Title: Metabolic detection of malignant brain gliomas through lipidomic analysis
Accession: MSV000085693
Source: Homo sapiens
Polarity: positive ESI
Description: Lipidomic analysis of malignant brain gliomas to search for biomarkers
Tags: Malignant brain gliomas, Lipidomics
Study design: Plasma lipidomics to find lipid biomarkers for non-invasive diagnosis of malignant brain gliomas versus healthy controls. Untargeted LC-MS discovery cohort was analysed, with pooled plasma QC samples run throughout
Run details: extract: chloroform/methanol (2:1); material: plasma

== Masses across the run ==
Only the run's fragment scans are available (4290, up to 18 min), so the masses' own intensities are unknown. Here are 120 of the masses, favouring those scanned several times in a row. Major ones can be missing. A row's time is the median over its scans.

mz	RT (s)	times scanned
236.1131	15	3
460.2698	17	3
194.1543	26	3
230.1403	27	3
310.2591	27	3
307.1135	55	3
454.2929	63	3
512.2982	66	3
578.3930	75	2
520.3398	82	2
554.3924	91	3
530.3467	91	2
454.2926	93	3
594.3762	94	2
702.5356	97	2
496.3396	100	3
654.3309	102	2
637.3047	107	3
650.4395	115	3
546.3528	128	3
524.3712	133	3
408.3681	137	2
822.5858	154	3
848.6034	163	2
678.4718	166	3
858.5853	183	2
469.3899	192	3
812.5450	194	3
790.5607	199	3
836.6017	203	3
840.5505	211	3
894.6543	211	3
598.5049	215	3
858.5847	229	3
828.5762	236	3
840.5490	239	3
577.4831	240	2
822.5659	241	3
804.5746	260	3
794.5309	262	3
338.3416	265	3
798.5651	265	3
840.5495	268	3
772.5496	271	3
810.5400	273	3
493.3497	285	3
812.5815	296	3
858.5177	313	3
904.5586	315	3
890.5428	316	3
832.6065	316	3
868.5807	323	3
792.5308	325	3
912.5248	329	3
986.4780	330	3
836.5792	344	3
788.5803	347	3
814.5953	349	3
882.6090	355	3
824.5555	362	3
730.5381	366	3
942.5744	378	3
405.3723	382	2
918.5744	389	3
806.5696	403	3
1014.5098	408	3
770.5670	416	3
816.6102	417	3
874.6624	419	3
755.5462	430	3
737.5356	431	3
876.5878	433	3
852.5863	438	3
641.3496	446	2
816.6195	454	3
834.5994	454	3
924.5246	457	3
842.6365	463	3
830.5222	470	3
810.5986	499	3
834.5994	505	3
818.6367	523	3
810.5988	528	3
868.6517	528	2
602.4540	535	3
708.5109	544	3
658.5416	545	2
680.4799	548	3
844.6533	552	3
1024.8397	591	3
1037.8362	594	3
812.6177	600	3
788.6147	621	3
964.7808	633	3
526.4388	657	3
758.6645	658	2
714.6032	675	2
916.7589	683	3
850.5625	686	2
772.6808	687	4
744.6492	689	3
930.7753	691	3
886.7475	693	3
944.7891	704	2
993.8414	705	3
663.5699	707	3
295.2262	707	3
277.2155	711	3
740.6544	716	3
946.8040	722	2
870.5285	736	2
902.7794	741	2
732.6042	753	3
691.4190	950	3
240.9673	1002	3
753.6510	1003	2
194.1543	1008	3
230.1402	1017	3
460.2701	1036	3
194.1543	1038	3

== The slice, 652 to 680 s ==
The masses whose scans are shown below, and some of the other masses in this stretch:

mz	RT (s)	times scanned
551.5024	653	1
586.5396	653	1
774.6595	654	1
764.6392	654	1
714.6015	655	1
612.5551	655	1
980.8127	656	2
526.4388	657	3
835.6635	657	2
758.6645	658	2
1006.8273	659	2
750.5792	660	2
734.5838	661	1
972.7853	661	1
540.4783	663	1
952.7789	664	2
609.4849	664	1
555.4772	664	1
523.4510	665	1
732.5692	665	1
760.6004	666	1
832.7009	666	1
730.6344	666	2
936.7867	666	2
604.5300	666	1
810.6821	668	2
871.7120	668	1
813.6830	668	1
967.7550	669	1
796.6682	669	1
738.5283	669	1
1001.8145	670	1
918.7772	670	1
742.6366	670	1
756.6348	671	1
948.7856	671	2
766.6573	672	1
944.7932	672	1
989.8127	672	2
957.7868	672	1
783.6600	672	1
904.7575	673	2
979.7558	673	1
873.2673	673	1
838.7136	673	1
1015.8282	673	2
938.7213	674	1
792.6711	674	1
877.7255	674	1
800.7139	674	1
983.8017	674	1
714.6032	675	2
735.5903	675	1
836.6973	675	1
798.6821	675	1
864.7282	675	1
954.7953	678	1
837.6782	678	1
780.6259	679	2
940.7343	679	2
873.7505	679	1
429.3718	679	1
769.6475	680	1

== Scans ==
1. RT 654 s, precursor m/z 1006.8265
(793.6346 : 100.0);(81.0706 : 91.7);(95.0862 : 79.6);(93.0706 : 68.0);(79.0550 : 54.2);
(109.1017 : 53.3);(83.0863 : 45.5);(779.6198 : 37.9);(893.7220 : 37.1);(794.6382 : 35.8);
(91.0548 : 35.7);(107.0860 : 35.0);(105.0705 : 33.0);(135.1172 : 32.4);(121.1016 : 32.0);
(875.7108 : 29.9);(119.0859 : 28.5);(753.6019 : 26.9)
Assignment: By mass alone: 135.1172 C10H15+, 121.1016 C9H13+, 119.0859 C9H11+, 109.1017 C8H13+, 107.0860 C8H11+, 105.0705 C8H9+, 95.0862 C7H11+, 93.0706 C7H9+, 91.0548 C7H7+, 83.0863 C6H11+, 81.0706 C6H9+, 79.0550 C6H7+. No formula scored well. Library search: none.

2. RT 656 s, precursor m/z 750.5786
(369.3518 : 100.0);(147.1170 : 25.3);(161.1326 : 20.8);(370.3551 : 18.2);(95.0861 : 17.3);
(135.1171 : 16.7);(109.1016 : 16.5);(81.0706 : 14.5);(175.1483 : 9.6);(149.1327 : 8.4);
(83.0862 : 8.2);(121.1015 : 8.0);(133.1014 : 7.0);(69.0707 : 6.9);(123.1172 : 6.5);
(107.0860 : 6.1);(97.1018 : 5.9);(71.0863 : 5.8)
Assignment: By mass alone: 161.1326 C12H17+, 149.1327 C11H17+, 147.1170 C11H15+, 135.1171 C10H15+, 133.1014 C10H13+, 123.1172 C9H15+, 121.1015 C9H13+, 109.1016 C8H13+, 107.0860 C8H11+, 97.1018 C7H13+, 95.0861 C7H11+, 83.0862 C6H11+, 81.0706 C6H9+, 71.0863 C5H11+, 69.0707 C5H9+. No formula scored well. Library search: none.

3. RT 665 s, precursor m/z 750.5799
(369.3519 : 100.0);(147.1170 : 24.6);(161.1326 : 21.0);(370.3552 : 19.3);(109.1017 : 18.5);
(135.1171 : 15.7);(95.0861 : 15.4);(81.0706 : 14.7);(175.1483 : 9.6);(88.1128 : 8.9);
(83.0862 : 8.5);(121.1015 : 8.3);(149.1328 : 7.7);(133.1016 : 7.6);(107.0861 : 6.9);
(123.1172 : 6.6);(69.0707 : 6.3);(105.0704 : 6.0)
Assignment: By mass alone: 161.1326 C12H17+, 149.1328 C11H17+, 147.1170 C11H15+, 135.1171 C10H15+, 133.1016 C10H13+, 123.1172 C9H15+, 121.1015 C9H13+, 109.1017 C8H13+, 107.0861 C8H11+, 105.0704 C8H9+, 95.0861 C7H11+, 88.1128 C5H14N+, 83.0862 C6H11+, 81.0706 C6H9+, 69.0707 C5H9+. Formula candidates: C51H76NO3+ 0.15. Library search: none.

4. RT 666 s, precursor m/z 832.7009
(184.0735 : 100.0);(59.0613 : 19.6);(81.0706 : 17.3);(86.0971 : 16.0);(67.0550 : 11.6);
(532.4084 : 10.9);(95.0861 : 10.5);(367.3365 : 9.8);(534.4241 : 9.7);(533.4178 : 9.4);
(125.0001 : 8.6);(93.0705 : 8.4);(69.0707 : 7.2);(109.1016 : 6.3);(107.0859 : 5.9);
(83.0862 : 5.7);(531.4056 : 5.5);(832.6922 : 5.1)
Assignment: By mass alone: 109.1016 C8H13+, 107.0859 C8H11+, 95.0861 C7H11+, 93.0705 C7H9+, 86.0971 C5H12N+, 83.0862 C6H11+, 81.0706 C6H9+, 69.0707 C5H9+, 67.0550 C5H7+, 59.0613 C2H7N2+. No formula scored well. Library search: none.

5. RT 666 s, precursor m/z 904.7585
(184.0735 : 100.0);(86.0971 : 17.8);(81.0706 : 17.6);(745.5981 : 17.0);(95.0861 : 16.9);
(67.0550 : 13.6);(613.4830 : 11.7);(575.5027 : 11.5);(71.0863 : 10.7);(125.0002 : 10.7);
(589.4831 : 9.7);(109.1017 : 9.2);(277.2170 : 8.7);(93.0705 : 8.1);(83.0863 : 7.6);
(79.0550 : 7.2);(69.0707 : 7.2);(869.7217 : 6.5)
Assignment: By mass alone: 109.1017 C8H13+, 95.0861 C7H11+, 93.0705 C7H9+, 86.0971 C5H12N+, 83.0863 C6H11+, 81.0706 C6H9+, 79.0550 C6H7+, 71.0863 C5H11+, 69.0707 C5H9+, 67.0550 C5H7+. No formula scored well. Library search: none.

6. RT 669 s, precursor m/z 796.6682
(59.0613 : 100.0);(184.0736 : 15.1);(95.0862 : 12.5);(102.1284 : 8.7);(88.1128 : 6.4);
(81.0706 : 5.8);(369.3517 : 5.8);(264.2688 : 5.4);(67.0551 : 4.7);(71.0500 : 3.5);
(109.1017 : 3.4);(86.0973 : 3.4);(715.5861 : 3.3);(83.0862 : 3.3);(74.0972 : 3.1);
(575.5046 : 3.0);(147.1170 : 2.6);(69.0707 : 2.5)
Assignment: By mass alone: 102.1284 C6H16N+, 95.0862 C7H11+, 88.1128 C5H14N+, 81.0706 C6H9+, 59.0613 C2H7N2+. No formula scored well. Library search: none.

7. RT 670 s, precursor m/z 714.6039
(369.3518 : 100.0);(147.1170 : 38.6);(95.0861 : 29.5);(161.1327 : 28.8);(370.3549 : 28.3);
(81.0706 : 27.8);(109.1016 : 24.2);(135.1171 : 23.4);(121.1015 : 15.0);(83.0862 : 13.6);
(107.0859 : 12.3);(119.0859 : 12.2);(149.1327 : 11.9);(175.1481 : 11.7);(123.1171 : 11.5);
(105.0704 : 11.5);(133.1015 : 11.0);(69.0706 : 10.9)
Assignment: Best ion formula, uncertain: C45H80NO5+. Estimated probability 0.62.
Peaks: 369.3518: C27H45+; 175.1481: C13H19+; 161.1327: C12H17+; 149.1327: C11H17+; 147.1170: C11H15+; 135.1171: C10H15+; 133.1015: C10H13+; 123.1171: C9H15+; 121.1015: C9H13+; 119.0859: C9H11+; 109.1016: C8H13+; 107.0859: C8H11+; 105.0704: C8H9+; 95.0861: C7H11+; 83.0862: C6H11+; 81.0706: C6H9+; 69.0706: C5H9+

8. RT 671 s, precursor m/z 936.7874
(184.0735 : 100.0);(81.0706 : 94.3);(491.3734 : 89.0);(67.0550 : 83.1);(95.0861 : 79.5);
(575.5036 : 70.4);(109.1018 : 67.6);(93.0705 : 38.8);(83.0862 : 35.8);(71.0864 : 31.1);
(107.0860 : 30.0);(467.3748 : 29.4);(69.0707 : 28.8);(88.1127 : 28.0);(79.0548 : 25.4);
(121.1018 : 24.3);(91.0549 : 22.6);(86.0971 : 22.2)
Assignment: By mass alone: 121.1018 C9H13+, 109.1018 C8H13+, 107.0860 C8H11+, 95.0861 C7H11+, 93.0705 C7H9+, 91.0549 C7H7+, 88.1127 C5H14N+, 86.0971 C5H12N+, 83.0862 C6H11+, 81.0706 C6H9+, 79.0548 C6H7+, 71.0864 C5H11+, 69.0707 C5H9+, 67.0550 C5H7+. No formula scored well. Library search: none.

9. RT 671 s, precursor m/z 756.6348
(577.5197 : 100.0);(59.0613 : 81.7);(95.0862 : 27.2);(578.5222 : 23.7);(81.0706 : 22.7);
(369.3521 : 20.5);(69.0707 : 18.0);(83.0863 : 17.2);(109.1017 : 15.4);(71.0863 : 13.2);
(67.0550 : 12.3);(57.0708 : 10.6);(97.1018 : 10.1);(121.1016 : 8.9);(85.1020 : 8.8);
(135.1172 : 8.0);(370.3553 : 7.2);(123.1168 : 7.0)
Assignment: Ion C44H86NO8+, likely [M+NH4]+ of C44H82O8; structure open. Estimated probability 0.80.
Peaks: 577.5197: C37H69O4+ (loss of C7H17NO4); 369.3521: C27H45+; 135.1172: C10H15+; 123.1168: C9H15+; 121.1016: C9H13+; 109.1017: C8H13+; 97.1018: C7H13+; 95.0862: C7H11+; 85.1020: C6H13+; 83.0863: C6H11+; 81.0706: C6H9+; 71.0863: C5H11+; 69.0707: C5H9+; 67.0550: C5H7+; 57.0708: C4H9+

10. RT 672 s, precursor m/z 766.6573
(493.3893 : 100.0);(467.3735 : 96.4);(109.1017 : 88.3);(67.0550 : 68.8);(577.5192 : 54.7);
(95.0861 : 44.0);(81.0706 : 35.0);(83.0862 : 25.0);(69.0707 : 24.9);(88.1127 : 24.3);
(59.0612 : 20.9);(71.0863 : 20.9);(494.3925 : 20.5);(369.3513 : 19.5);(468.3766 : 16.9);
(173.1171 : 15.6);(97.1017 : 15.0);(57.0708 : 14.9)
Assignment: Ion formula C46H88NO7+; adduct and structure open. Estimated probability 0.96. Class: Glycerolipids.
Peaks: 577.5192: C37H69O4+ (loss of C9H19NO3); 493.3893: C30H53O5+; 467.3735: C28H51O5+; 369.3513: C27H45+; 173.1171: C9H17O3+; 109.1017: C8H13+; 97.1017: C7H13+; 95.0861: C7H11+; 83.0862: C6H11+; 81.0706: C6H9+; 71.0863: C5H11+; 69.0707: C5H9+; 67.0550: C5H7+; 57.0708: C4H9+

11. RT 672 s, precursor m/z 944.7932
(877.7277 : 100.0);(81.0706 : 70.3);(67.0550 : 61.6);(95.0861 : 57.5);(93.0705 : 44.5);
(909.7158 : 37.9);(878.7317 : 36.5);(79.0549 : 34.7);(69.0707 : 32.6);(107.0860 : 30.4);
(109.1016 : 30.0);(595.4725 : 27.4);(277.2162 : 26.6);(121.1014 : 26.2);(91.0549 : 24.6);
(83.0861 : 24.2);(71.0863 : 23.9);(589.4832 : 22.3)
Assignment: By mass alone: 121.1014 C9H13+, 109.1016 C8H13+, 107.0860 C8H11+, 95.0861 C7H11+, 93.0705 C7H9+, 91.0549 C7H7+, 83.0861 C6H11+, 81.0706 C6H9+, 79.0549 C6H7+, 71.0863 C5H11+, 69.0707 C5H9+, 67.0550 C5H7+. No formula scored well. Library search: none.

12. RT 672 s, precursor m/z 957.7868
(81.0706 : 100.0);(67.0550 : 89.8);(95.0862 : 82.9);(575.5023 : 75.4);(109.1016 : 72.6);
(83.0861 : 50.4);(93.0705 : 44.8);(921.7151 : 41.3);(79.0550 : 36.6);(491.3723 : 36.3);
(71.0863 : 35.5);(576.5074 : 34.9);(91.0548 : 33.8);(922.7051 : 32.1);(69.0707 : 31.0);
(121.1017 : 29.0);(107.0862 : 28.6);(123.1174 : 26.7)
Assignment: Best ion formula, uncertain: C58H105N2O8+. This ion alone may not settle the call. Estimated probability 0.69.
Peaks: 123.1174: C9H15+; 121.1017: C9H13+; 109.1016: C8H13+; 107.0862: C8H11+; 95.0862: C7H11+; 93.0705: C7H9+; 91.0548: C7H7+; 83.0861: C6H11+; 81.0706: C6H9+; 79.0550: C6H7+; 71.0863: C5H11+; 69.0707: C5H9+; 67.0550: C5H7+

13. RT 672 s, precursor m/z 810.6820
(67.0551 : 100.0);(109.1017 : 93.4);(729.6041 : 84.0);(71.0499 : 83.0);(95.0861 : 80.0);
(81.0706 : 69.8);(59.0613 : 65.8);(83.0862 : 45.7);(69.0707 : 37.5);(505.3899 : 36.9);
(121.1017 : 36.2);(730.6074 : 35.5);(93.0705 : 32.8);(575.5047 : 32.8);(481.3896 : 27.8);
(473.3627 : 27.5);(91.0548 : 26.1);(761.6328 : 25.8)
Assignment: Probably HexCer 42:2;O2, C48H91NO8, as [M+H]+. A better scan would help confirm this. Estimated probability 0.82.
Peaks: 761.6328: C47H85O7+; 729.6041: C46H81O6+; 575.5047: C37H67O4+; 481.3896: C29H53O5+; 121.1017: C9H13+; 109.1017: C8H13+; 95.0861: C7H11+; 93.0705: C7H9+; 91.0548: C7H7+; 83.0862: C6H11+; 81.0706: C6H9+; 71.0499: C4H7O+; 69.0707: C5H9+; 67.0551: C5H7+

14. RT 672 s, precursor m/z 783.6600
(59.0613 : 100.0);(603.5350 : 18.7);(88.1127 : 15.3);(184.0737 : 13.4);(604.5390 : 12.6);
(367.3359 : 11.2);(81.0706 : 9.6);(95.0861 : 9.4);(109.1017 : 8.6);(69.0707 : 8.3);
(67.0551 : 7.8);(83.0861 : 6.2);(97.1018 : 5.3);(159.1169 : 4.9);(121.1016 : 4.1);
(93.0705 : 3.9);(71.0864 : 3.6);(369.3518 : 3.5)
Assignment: Best ion formula, uncertain: C49H87N2O5+. This ion alone may not settle the call. Estimated probability 0.53.
Peaks: 604.5390: C41H68N2O+•; 603.5350: C39H71O4+ (loss of C10H16N2O); 159.1169: C12H15+; 121.1016: C9H13+; 109.1017: C8H13+; 97.1018: C7H13+; 95.0861: C7H11+; 88.1127: C5H14N+; 83.0861: C6H11+; 81.0706: C6H9+; 69.0707: C5H9+; 67.0551: C5H7+; 59.0613: C2H7N2+

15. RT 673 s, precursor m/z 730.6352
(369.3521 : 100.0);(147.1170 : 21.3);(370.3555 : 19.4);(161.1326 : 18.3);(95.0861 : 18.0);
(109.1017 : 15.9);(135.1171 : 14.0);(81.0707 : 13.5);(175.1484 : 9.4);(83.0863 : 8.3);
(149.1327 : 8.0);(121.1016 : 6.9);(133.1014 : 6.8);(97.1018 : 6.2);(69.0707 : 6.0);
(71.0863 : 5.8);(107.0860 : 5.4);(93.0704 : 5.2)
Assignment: Best ion formula, uncertain: C46H84NO5+. A better scan would help confirm this. Estimated probability 0.55.
Peaks: 369.3521: C27H45+; 175.1484: C13H19+; 161.1326: C12H17+; 149.1327: C11H17+; 147.1170: C11H15+; 135.1171: C10H15+; 133.1014: C10H13+; 121.1016: C9H13+; 109.1017: C8H13+; 107.0860: C8H11+; 97.1018: C7H13+; 95.0861: C7H11+; 93.0704: C7H9+; 83.0863: C6H11+; 81.0707: C6H9+; 71.0863: C5H11+; 69.0707: C5H9+

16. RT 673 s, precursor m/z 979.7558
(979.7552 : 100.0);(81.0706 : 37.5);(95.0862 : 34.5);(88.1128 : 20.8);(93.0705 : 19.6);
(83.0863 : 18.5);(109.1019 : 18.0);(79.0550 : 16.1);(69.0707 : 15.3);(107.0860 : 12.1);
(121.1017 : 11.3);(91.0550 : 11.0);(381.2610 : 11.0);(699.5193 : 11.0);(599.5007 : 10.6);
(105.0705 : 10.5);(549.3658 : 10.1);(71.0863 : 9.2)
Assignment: By mass alone: 121.1017 C9H13+, 109.1019 C8H13+, 107.0860 C8H11+, 105.0705 C8H9+, 95.0862 C7H11+, 93.0705 C7H9+, 91.0550 C7H7+, 88.1128 C5H14N+, 83.0863 C6H11+, 81.0706 C6H9+, 79.0550 C6H7+, 71.0863 C5H11+, 69.0707 C5H9+. No formula scored well. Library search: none.

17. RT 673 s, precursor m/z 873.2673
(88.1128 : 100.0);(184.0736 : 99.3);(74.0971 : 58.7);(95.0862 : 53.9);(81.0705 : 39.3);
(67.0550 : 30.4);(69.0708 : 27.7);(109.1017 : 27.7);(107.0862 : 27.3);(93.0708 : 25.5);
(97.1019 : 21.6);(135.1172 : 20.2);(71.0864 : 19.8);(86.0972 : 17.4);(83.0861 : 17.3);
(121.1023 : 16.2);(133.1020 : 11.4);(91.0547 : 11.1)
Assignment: By mass alone: 135.1172 C10H15+, 133.1020 C10H13+, 121.1023 C9H13+, 109.1017 C8H13+, 107.0862 C8H11+, 97.1019 C7H13+, 95.0862 C7H11+, 93.0708 C7H9+, 91.0547 C7H7+, 88.1128 C5H14N+, 86.0972 C5H12N+, 83.0861 C6H11+, 81.0705 C6H9+, 74.0971 C4H12N+, 71.0864 C5H11+, 69.0708 C5H9+, 67.0550 C5H7+. No formula scored well. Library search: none.

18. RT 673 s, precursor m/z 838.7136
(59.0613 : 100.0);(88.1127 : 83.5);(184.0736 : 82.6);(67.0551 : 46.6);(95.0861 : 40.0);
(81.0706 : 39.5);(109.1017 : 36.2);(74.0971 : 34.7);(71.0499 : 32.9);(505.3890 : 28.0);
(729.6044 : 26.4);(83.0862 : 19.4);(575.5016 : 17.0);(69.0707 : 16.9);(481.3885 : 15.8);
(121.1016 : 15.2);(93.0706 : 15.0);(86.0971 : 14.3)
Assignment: By mass alone: 121.1016 C9H13+, 109.1017 C8H13+, 95.0861 C7H11+, 93.0706 C7H9+, 88.1127 C5H14N+, 86.0971 C5H12N+, 83.0862 C6H11+, 81.0706 C6H9+, 74.0971 C4H12N+, 71.0499 C4H7O+, 69.0707 C5H9+, 67.0551 C5H7+, 59.0613 C2H7N2+. No formula scored well. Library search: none.

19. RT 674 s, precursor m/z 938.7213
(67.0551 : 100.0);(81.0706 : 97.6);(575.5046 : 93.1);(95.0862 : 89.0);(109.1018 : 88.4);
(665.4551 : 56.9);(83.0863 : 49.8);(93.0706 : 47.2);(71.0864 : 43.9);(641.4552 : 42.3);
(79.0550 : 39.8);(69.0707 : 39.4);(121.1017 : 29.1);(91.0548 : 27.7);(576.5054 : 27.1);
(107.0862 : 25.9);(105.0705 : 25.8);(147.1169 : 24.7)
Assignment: By mass alone: 147.1169 C11H15+, 121.1017 C9H13+, 109.1018 C8H13+, 107.0862 C8H11+, 105.0705 C8H9+, 95.0862 C7H11+, 93.0706 C7H9+, 91.0548 C7H7+, 83.0863 C6H11+, 81.0706 C6H9+, 79.0550 C6H7+, 71.0864 C5H11+, 69.0707 C5H9+, 67.0551 C5H7+. No formula scored well. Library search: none.

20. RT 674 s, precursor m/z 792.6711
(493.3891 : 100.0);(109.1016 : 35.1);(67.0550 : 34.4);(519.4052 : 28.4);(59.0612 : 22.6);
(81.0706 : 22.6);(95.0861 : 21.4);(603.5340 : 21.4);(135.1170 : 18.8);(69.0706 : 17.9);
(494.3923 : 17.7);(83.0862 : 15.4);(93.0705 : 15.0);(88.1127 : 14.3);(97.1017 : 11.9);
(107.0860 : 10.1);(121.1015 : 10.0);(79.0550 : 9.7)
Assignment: Best ion formula, uncertain: C48H90NO7+.
Peaks: 603.5340: C39H71O4+ (loss of C9H19NO3); 519.4052: C32H55O5+; 493.3891: C30H53O5+; 135.1170: C10H15+; 121.1015: C9H13+; 109.1016: C8H13+; 107.0860: C8H11+; 97.1017: C7H13+; 95.0861: C7H11+; 93.0705: C7H9+; 83.0862: C6H11+; 81.0706: C6H9+; 79.0550: C6H7+; 69.0706: C5H9+; 67.0550: C5H7+

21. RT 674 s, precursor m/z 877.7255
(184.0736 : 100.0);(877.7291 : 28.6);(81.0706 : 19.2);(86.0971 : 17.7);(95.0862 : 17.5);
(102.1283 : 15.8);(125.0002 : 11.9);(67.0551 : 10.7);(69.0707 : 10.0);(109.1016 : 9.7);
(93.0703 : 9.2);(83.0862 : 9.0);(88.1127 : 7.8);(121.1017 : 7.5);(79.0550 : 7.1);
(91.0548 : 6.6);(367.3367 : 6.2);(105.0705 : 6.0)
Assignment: By mass alone: 121.1017 C9H13+, 109.1016 C8H13+, 105.0705 C8H9+, 102.1283 C6H16N+, 95.0862 C7H11+, 93.0703 C7H9+, 91.0548 C7H7+, 88.1127 C5H14N+, 86.0971 C5H12N+, 83.0862 C6H11+, 81.0706 C6H9+, 79.0550 C6H7+, 69.0707 C5H9+, 67.0551 C5H7+. No formula scored well. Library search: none.

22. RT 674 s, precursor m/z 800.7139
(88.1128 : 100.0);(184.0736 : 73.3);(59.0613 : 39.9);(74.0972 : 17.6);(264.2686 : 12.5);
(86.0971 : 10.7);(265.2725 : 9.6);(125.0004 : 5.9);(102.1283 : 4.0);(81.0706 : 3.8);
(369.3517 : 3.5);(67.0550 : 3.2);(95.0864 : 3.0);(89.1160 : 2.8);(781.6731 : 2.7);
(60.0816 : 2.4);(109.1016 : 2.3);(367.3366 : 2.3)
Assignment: By mass alone: 88.1128 C5H14N+, 86.0971 C5H12N+, 74.0972 C4H12N+, 59.0613 C2H7N2+. No formula scored well. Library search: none.

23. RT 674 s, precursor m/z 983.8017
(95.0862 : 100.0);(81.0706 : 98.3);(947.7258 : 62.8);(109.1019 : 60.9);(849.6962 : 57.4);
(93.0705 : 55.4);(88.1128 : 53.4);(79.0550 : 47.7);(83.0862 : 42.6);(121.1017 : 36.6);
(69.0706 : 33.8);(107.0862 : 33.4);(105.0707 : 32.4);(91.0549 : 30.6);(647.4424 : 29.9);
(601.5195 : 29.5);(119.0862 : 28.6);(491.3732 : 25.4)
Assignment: By mass alone: 121.1017 C9H13+, 119.0862 C9H11+, 109.1019 C8H13+, 107.0862 C8H11+, 105.0707 C8H9+, 95.0862 C7H11+, 93.0705 C7H9+, 91.0549 C7H7+, 88.1128 C5H14N+, 83.0862 C6H11+, 81.0706 C6H9+, 79.0550 C6H7+, 69.0706 C5H9+. No formula scored well. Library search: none.

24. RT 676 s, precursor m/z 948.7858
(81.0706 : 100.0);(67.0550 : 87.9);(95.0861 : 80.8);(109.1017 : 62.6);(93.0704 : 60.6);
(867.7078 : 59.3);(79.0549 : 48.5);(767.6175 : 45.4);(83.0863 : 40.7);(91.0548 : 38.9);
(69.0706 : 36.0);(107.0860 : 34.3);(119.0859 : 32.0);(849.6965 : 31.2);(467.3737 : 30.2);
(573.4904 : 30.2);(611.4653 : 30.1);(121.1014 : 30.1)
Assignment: By mass alone: 121.1014 C9H13+, 119.0859 C9H11+, 109.1017 C8H13+, 107.0860 C8H11+, 95.0861 C7H11+, 93.0704 C7H9+, 91.0548 C7H7+, 83.0863 C6H11+, 81.0706 C6H9+, 79.0549 C6H7+, 69.0706 C5H9+, 67.0550 C5H7+. No formula scored well. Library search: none.

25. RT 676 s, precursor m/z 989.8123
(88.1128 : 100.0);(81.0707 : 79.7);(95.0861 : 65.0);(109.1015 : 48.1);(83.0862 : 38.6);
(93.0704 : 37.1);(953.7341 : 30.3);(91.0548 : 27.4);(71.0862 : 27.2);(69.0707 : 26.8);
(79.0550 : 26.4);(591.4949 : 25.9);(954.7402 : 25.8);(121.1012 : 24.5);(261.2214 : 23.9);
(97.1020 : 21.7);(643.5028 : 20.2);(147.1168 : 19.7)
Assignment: By mass alone: 147.1168 C11H15+, 121.1012 C9H13+, 109.1015 C8H13+, 97.1020 C7H13+, 95.0861 C7H11+, 93.0704 C7H9+, 91.0548 C7H7+, 88.1128 C5H14N+, 83.0862 C6H11+, 81.0707 C6H9+, 79.0550 C6H7+, 71.0862 C5H11+, 69.0707 C5H9+. No formula scored well. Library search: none.

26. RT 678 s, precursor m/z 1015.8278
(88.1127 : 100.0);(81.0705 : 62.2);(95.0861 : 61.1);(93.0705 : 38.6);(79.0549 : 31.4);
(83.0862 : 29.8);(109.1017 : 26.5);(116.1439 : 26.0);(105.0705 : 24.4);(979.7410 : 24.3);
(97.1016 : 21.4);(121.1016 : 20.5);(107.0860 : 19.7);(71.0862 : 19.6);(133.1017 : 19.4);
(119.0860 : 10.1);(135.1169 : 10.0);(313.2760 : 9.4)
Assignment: By mass alone: 135.1169 C10H15+, 133.1017 C10H13+, 121.1016 C9H13+, 119.0860 C9H11+, 116.1439 C7H18N+, 109.1017 C8H13+, 107.0860 C8H11+, 105.0705 C8H9+, 97.1016 C7H13+, 95.0861 C7H11+, 93.0705 C7H9+, 88.1127 C5H14N+, 83.0862 C6H11+, 81.0705 C6H9+, 79.0549 C6H7+, 71.0862 C5H11+. No formula scored well. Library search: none.

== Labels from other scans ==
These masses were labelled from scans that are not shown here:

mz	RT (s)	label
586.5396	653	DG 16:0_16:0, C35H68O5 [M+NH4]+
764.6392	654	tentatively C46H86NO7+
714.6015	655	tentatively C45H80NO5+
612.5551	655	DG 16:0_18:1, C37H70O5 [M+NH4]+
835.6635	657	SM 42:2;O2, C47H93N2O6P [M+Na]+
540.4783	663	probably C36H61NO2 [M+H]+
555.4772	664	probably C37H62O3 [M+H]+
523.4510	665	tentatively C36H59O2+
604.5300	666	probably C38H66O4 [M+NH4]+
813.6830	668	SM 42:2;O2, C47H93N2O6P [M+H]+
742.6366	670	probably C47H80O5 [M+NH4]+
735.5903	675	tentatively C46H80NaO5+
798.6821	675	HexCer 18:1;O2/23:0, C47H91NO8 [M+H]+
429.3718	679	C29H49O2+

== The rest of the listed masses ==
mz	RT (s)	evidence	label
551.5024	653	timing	probably [M+H-H2O]+ of the molecule that gives 586.5396 (DG 16:0_16:0)
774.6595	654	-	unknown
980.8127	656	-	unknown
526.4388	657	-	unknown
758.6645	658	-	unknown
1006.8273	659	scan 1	unknown
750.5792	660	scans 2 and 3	unknown
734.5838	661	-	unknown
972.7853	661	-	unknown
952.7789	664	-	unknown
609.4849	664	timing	probably [M+Na]+ of the molecule that gives 604.5300 (C38H66O4)
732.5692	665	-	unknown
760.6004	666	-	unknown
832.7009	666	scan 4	unknown
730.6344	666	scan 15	tentatively C46H84NO5+
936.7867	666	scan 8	unknown
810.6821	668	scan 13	likely HexCer 42:2;O2, C48H91NO8 [M+H]+
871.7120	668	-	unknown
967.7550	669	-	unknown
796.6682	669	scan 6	unknown
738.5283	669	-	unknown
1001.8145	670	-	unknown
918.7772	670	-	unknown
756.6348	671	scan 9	probably C44H82O8 [M+NH4]+
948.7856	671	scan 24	unknown
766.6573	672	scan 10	C46H88NO7+
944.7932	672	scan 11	unknown
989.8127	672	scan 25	unknown
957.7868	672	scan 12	tentatively C58H105N2O8+
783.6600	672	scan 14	tentatively C49H87N2O5+
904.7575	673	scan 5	unknown
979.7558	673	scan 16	unknown
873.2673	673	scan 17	unknown
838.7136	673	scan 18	unknown
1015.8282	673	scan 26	unknown
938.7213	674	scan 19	unknown
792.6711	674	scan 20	tentatively C48H90NO7+
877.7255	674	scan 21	unknown
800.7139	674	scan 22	unknown
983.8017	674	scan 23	unknown
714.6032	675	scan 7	tentatively C45H80NO5+
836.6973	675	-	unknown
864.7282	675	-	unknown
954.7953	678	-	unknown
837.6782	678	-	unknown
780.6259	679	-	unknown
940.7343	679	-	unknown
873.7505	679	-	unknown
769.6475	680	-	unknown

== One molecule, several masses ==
- At 653 s, 2 masses probably come from one molecule, DG 16:0_16:0 (C35H68O5): 586.5396 [M+NH4]+ and 551.5024 [M+H-H2O]+.
- At 666 s, 2 masses probably come from one molecule, C38H66O4: 604.5300 [M+NH4]+ and 609.4849 [M+Na]+.